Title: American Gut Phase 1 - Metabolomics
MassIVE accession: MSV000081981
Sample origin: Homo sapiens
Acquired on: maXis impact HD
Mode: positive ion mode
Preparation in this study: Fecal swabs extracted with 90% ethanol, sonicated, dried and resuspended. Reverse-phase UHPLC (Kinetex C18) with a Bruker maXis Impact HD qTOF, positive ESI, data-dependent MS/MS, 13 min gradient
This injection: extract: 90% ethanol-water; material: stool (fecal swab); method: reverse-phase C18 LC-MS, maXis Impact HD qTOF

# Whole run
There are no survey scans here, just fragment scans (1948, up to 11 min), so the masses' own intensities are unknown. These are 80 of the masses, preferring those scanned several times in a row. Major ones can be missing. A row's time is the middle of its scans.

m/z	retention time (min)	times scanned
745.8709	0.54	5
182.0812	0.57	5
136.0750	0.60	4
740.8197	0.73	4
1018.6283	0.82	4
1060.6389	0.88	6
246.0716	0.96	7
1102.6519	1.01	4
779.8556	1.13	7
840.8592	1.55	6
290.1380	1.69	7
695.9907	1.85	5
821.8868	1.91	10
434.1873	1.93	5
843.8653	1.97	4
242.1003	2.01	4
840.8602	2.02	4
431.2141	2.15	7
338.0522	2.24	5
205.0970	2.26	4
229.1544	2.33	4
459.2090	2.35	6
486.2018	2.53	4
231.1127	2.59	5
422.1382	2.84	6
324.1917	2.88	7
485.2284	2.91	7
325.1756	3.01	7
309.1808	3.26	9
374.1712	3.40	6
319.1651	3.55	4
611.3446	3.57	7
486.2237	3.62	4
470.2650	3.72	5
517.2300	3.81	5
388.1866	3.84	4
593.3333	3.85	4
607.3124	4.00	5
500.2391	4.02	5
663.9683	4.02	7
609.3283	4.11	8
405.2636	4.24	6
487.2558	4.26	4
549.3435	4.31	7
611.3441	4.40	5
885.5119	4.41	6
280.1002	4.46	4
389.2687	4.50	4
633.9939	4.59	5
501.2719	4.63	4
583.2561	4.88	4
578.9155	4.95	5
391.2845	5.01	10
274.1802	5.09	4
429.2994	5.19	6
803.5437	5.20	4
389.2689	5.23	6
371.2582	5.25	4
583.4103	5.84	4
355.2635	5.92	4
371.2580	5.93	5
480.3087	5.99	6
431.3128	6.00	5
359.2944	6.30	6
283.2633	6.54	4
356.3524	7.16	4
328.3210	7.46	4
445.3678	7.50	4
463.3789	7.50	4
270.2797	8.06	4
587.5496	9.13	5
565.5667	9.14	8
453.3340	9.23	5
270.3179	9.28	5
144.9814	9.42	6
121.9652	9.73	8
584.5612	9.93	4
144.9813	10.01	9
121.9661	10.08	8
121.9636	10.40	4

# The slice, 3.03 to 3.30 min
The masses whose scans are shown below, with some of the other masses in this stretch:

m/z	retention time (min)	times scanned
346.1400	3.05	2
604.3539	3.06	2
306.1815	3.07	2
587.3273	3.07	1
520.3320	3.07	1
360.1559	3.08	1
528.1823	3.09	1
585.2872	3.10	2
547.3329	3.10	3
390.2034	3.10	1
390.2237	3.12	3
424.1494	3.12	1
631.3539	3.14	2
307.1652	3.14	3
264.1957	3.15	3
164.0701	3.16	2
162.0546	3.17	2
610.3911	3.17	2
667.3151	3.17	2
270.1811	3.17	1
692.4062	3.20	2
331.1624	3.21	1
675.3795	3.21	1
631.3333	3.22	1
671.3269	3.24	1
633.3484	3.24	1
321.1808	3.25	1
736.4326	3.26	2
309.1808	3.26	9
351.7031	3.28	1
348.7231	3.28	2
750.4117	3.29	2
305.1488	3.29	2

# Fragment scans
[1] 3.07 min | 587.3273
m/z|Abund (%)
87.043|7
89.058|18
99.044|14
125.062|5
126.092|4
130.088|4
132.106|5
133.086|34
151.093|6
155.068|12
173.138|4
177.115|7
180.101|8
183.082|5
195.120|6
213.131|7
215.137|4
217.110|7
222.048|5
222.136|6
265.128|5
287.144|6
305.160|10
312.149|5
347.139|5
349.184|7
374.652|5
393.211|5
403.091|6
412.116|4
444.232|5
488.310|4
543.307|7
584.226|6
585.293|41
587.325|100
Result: Composition C26H51O14+; not identified further. This ion alone may not settle the call.

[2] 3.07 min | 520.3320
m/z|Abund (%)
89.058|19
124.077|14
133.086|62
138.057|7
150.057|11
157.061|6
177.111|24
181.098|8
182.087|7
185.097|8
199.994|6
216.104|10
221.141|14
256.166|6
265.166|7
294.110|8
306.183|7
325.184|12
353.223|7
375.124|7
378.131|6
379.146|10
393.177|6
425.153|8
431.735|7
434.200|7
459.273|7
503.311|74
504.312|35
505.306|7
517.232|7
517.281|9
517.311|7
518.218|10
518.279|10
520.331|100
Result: Ion formula probably C22H50NO12+.

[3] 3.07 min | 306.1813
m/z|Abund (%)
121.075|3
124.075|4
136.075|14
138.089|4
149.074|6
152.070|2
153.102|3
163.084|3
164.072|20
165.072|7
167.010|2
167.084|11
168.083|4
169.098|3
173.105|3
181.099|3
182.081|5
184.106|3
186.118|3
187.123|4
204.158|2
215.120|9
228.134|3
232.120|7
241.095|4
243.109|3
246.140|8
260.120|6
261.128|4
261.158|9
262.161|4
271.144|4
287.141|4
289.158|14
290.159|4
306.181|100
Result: Ion formula probably C16H24N3O3+. A better scan would help confirm this.

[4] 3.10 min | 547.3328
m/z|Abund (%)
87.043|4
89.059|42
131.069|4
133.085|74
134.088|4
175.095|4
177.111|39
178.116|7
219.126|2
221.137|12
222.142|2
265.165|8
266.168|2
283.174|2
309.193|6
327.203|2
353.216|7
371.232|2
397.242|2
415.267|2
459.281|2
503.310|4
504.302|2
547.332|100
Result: [M+H]+ of C24H50O13, probably dodecaethylene glycol, OCCOCCOCCOCCOCCOCCOCCOCCOCCOCCOCCOCCO. Class: Organooxygen compounds.
Fragment ions:
  m/z 87.043 C4H7O2+
  m/z 89.059 C4H9O2+ (piece *CCOCCO)
  m/z 133.085 C6H13O3+ (piece *CCOCCOCCO)
  m/z 177.111 C8H17O4+ (piece *CCOCCOCCOCCO)
  m/z 221.137 C10H21O5+ (piece *CCOCCOCCOCCOCCO)
  m/z 265.165 C12H25O6+ (piece *CCOCCOCCOCCOCCOCCO)
  m/z 353.216 C16H33O8+ (piece *CCOCCOCCOCCOCCOCCOCCOCCO)
  m/z 547.332 C24H51O13+ (precursor)
Chance of each structure for C24H50O13 [M+H]+:
  dodecaethylene glycol, OCCOCCOCCOCCOCCOCCOCCOCCOCCOCCOCCOCCO, p=71%
  something else, p=29%

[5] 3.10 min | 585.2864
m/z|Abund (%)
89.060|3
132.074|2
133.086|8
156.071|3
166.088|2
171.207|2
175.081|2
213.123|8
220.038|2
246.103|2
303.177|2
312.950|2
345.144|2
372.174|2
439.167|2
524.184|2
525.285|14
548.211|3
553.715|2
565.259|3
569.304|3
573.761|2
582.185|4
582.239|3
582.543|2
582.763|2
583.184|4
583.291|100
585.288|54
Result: Appears at about the same time as scan 4, and the two masses fit one molecule, C24H50O13, as [M+H]+ there and [M+K]+ here. The ion is then C24H50KO13+.

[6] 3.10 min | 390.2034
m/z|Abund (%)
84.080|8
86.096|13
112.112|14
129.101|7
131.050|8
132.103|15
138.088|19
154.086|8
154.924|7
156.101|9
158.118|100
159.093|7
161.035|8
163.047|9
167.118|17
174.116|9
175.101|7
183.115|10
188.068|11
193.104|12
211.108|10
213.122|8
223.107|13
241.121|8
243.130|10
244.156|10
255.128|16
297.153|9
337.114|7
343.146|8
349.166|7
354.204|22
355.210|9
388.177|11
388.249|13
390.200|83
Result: By mass alone: 167.118 C9H15N2O+, 158.118 C8H16NO2+, 154.086 C8H12NO2+, 112.112 C7H14N+, 86.096 C5H12N+, 84.080 C5H10N+.

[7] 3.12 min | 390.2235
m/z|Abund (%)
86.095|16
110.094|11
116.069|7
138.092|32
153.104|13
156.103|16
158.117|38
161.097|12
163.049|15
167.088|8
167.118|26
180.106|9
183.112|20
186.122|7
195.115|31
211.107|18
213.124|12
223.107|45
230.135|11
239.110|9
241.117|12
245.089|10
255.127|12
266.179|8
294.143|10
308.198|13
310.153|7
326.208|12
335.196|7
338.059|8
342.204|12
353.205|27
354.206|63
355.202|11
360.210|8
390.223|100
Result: By mass alone: 158.117 C8H16NO2+.

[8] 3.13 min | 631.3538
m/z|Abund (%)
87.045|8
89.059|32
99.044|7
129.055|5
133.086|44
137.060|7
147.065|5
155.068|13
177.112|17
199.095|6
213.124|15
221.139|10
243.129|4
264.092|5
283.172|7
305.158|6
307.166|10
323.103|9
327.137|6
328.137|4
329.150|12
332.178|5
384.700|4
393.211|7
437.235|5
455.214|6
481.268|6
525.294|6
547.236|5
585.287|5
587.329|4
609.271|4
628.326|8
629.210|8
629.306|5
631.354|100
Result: Ion formula probably C28H55O15+. A better scan would help confirm this.

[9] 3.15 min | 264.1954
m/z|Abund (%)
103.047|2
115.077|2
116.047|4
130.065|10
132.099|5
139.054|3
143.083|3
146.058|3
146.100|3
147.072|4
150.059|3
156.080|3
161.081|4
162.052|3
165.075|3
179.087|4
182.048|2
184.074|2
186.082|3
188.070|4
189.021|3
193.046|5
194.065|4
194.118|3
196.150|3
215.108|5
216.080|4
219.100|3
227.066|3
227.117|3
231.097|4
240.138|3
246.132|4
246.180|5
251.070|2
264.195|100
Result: Composition C16H26NO2+; not identified further.

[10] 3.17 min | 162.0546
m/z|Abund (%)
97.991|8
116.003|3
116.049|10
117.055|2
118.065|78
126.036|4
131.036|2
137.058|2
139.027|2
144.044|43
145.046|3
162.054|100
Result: C9H8NO2+; most likely C9H7NO2 as [M+H]+. No structure assigned.
Fragment ions:
  m/z 116.049 C8H6N+ (CH2O2 lost)
  m/z 118.065 C8H8N+ (CO2 lost)
  m/z 144.044 C9H6NO+ (H2O lost)
  m/z 162.054 C9H8NO2+ (precursor)

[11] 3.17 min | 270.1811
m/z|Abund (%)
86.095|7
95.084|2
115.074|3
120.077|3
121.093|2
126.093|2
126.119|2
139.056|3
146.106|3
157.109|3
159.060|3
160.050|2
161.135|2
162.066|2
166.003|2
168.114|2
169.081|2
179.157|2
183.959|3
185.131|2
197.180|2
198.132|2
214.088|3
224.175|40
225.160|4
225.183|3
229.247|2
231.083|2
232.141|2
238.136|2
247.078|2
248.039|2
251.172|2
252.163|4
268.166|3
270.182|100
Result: Ion formula probably C13H24N3O3+. This ion alone may not settle the call.
Fragment ions:
  m/z 95.084 C7H11+
  m/z 120.077 C3H10N3O2+
  m/z 224.175 C12H22N3O+ (CH2O2 lost)
  m/z 270.182 C13H24N3O3+ (precursor)

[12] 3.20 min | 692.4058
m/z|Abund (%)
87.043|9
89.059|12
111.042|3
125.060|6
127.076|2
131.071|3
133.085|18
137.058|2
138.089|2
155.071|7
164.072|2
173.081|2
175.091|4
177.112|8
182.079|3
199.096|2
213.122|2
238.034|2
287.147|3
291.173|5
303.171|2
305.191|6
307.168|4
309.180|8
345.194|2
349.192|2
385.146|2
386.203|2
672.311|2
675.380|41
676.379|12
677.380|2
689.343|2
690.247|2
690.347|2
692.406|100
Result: C30H62NO16+; most likely C30H58O16 as [M+NH4]+. No structure assigned.
Fragment ions:
  m/z 87.043 C4H7O2+
  m/z 89.059 C4H9O2+
  m/z 125.060 C7H9O2+
  m/z 127.076 C7H11O2+
  m/z 133.085 C6H13O3+
  m/z 137.058 C8H9O2+
  m/z 173.081 C8H13O4+
  m/z 177.112 C8H17O4+
  m/z 199.096 C10H15O4+
  m/z 238.034 C10H8NO6+
  m/z 287.147 C14H23O6+
  m/z 291.173 C21H23O+
  m/z 307.168 C21H23O2+
  m/z 675.380 C30H59O16+ (NH3 lost)
  m/z 692.406 C30H62NO16+ (precursor)
Chance of each structure for C30H58O16 [M+NH4]+:
  OCCOCCOCCOCCOCCOCCOC1COC2C(OCCOCCOCCOCCOCCOCCO)COC12 (in silico), p=8%
  O=C(O)CCCCC(=O)OCCOCCOCCOCCOCCOCCOCCOCCOCCOCCOCCOCCO, p=4%
  O=C(CCCCC(=O)OCCOCCOCCOCCOCCOCCO)OCCOCCOCCOCCOCCOCCO (in silico), p=3%
  something else, p=85%

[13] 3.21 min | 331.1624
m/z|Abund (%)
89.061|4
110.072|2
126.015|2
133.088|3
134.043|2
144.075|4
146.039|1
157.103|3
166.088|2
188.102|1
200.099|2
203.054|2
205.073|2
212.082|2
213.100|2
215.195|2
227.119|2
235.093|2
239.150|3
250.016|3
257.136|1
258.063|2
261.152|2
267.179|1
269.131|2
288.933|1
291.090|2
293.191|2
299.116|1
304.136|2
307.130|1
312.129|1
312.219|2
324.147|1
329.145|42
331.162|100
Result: Ion formula probably C16H24N2NaO4+.

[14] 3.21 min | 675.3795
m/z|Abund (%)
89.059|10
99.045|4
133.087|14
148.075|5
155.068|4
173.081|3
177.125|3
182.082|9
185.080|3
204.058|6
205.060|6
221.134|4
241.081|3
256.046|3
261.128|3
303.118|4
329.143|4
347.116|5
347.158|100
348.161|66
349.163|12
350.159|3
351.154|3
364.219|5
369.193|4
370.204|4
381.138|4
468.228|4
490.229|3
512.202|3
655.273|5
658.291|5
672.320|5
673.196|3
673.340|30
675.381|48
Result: Elutes with scan 12, and the two masses fit one molecule, C30H58O16, as [M+NH4]+ there and [M+H]+ here. The ion is then C30H59O16+.

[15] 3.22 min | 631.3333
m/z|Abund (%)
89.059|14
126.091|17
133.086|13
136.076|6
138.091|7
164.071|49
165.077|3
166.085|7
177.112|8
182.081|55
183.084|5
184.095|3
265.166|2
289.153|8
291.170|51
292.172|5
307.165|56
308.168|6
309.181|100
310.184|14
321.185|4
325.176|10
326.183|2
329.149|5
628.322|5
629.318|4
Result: By mass alone: 138.091 C8H12NO+, 136.076 C8H10NO+, 89.059 C4H9O2+. Candidate ion formulas, none certain: C32H47N4O9+ 0.16.

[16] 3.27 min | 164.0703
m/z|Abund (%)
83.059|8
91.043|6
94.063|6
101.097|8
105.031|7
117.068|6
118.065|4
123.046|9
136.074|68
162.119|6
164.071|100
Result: Ion formula probably C9H10NO2+.
Fragment ions:
  m/z 118.065 C8H8N+ (CH2O2 lost)
  m/z 136.074 C8H10NO+ (CO lost)
  m/z 164.071 C9H10NO2+ (precursor)

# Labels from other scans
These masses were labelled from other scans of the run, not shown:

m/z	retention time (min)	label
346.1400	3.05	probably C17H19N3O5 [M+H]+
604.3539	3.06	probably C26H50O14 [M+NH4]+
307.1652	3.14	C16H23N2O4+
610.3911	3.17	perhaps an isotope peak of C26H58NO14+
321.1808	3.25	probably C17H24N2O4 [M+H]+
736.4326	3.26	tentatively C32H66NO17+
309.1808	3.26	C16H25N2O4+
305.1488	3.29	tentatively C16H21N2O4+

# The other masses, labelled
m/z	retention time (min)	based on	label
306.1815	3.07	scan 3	tentatively C16H24N3O3+
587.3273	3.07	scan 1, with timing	probably [M+H]+ of the molecule that gives 604.3539 (C26H50O14)
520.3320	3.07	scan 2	tentatively C22H50NO12+
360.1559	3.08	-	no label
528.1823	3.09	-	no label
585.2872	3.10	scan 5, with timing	probably [M+K]+ of the molecule that gives 547.3329 (likely dodecaethylene glycol), usually a lab contaminant
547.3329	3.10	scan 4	likely dodecaethylene glycol, C24H50O13 [M+H]+, usually a lab contaminant
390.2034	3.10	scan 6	no label
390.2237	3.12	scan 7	no label
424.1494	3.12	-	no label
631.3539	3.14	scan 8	tentatively C28H55O15+, in a PEG-type series, so probably a contaminant
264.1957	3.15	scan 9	probably C16H26NO2+
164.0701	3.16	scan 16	tentatively C9H10NO2+
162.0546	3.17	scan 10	probably C9H7NO2 [M+H]+
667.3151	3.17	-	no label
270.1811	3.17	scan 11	tentatively C13H24N3O3+
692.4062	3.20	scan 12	probably C30H58O16 [M+NH4]+
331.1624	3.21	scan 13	tentatively C16H24N2NaO4+
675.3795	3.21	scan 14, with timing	probably [M+H]+ of the molecule that gives 692.4062 (C30H58O16)
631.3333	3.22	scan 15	no label
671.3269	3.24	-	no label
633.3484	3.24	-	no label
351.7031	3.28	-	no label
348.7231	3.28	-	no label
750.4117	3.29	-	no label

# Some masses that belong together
- At 3.06 min, 2 masses probably come from one molecule, C26H50O14: 604.3539 [M+NH4]+ and 587.3273 [M+H]+.
- At 3.10 min, 2 masses probably come from one molecule, likely dodecaethylene glycol (C24H50O13), usually a lab contaminant: 547.3329 [M+H]+ and 585.2872 [M+K]+.
- At 3.20 min, 2 masses probably come from one molecule, C30H58O16: 692.4062 [M+NH4]+ and 675.3795 [M+H]+.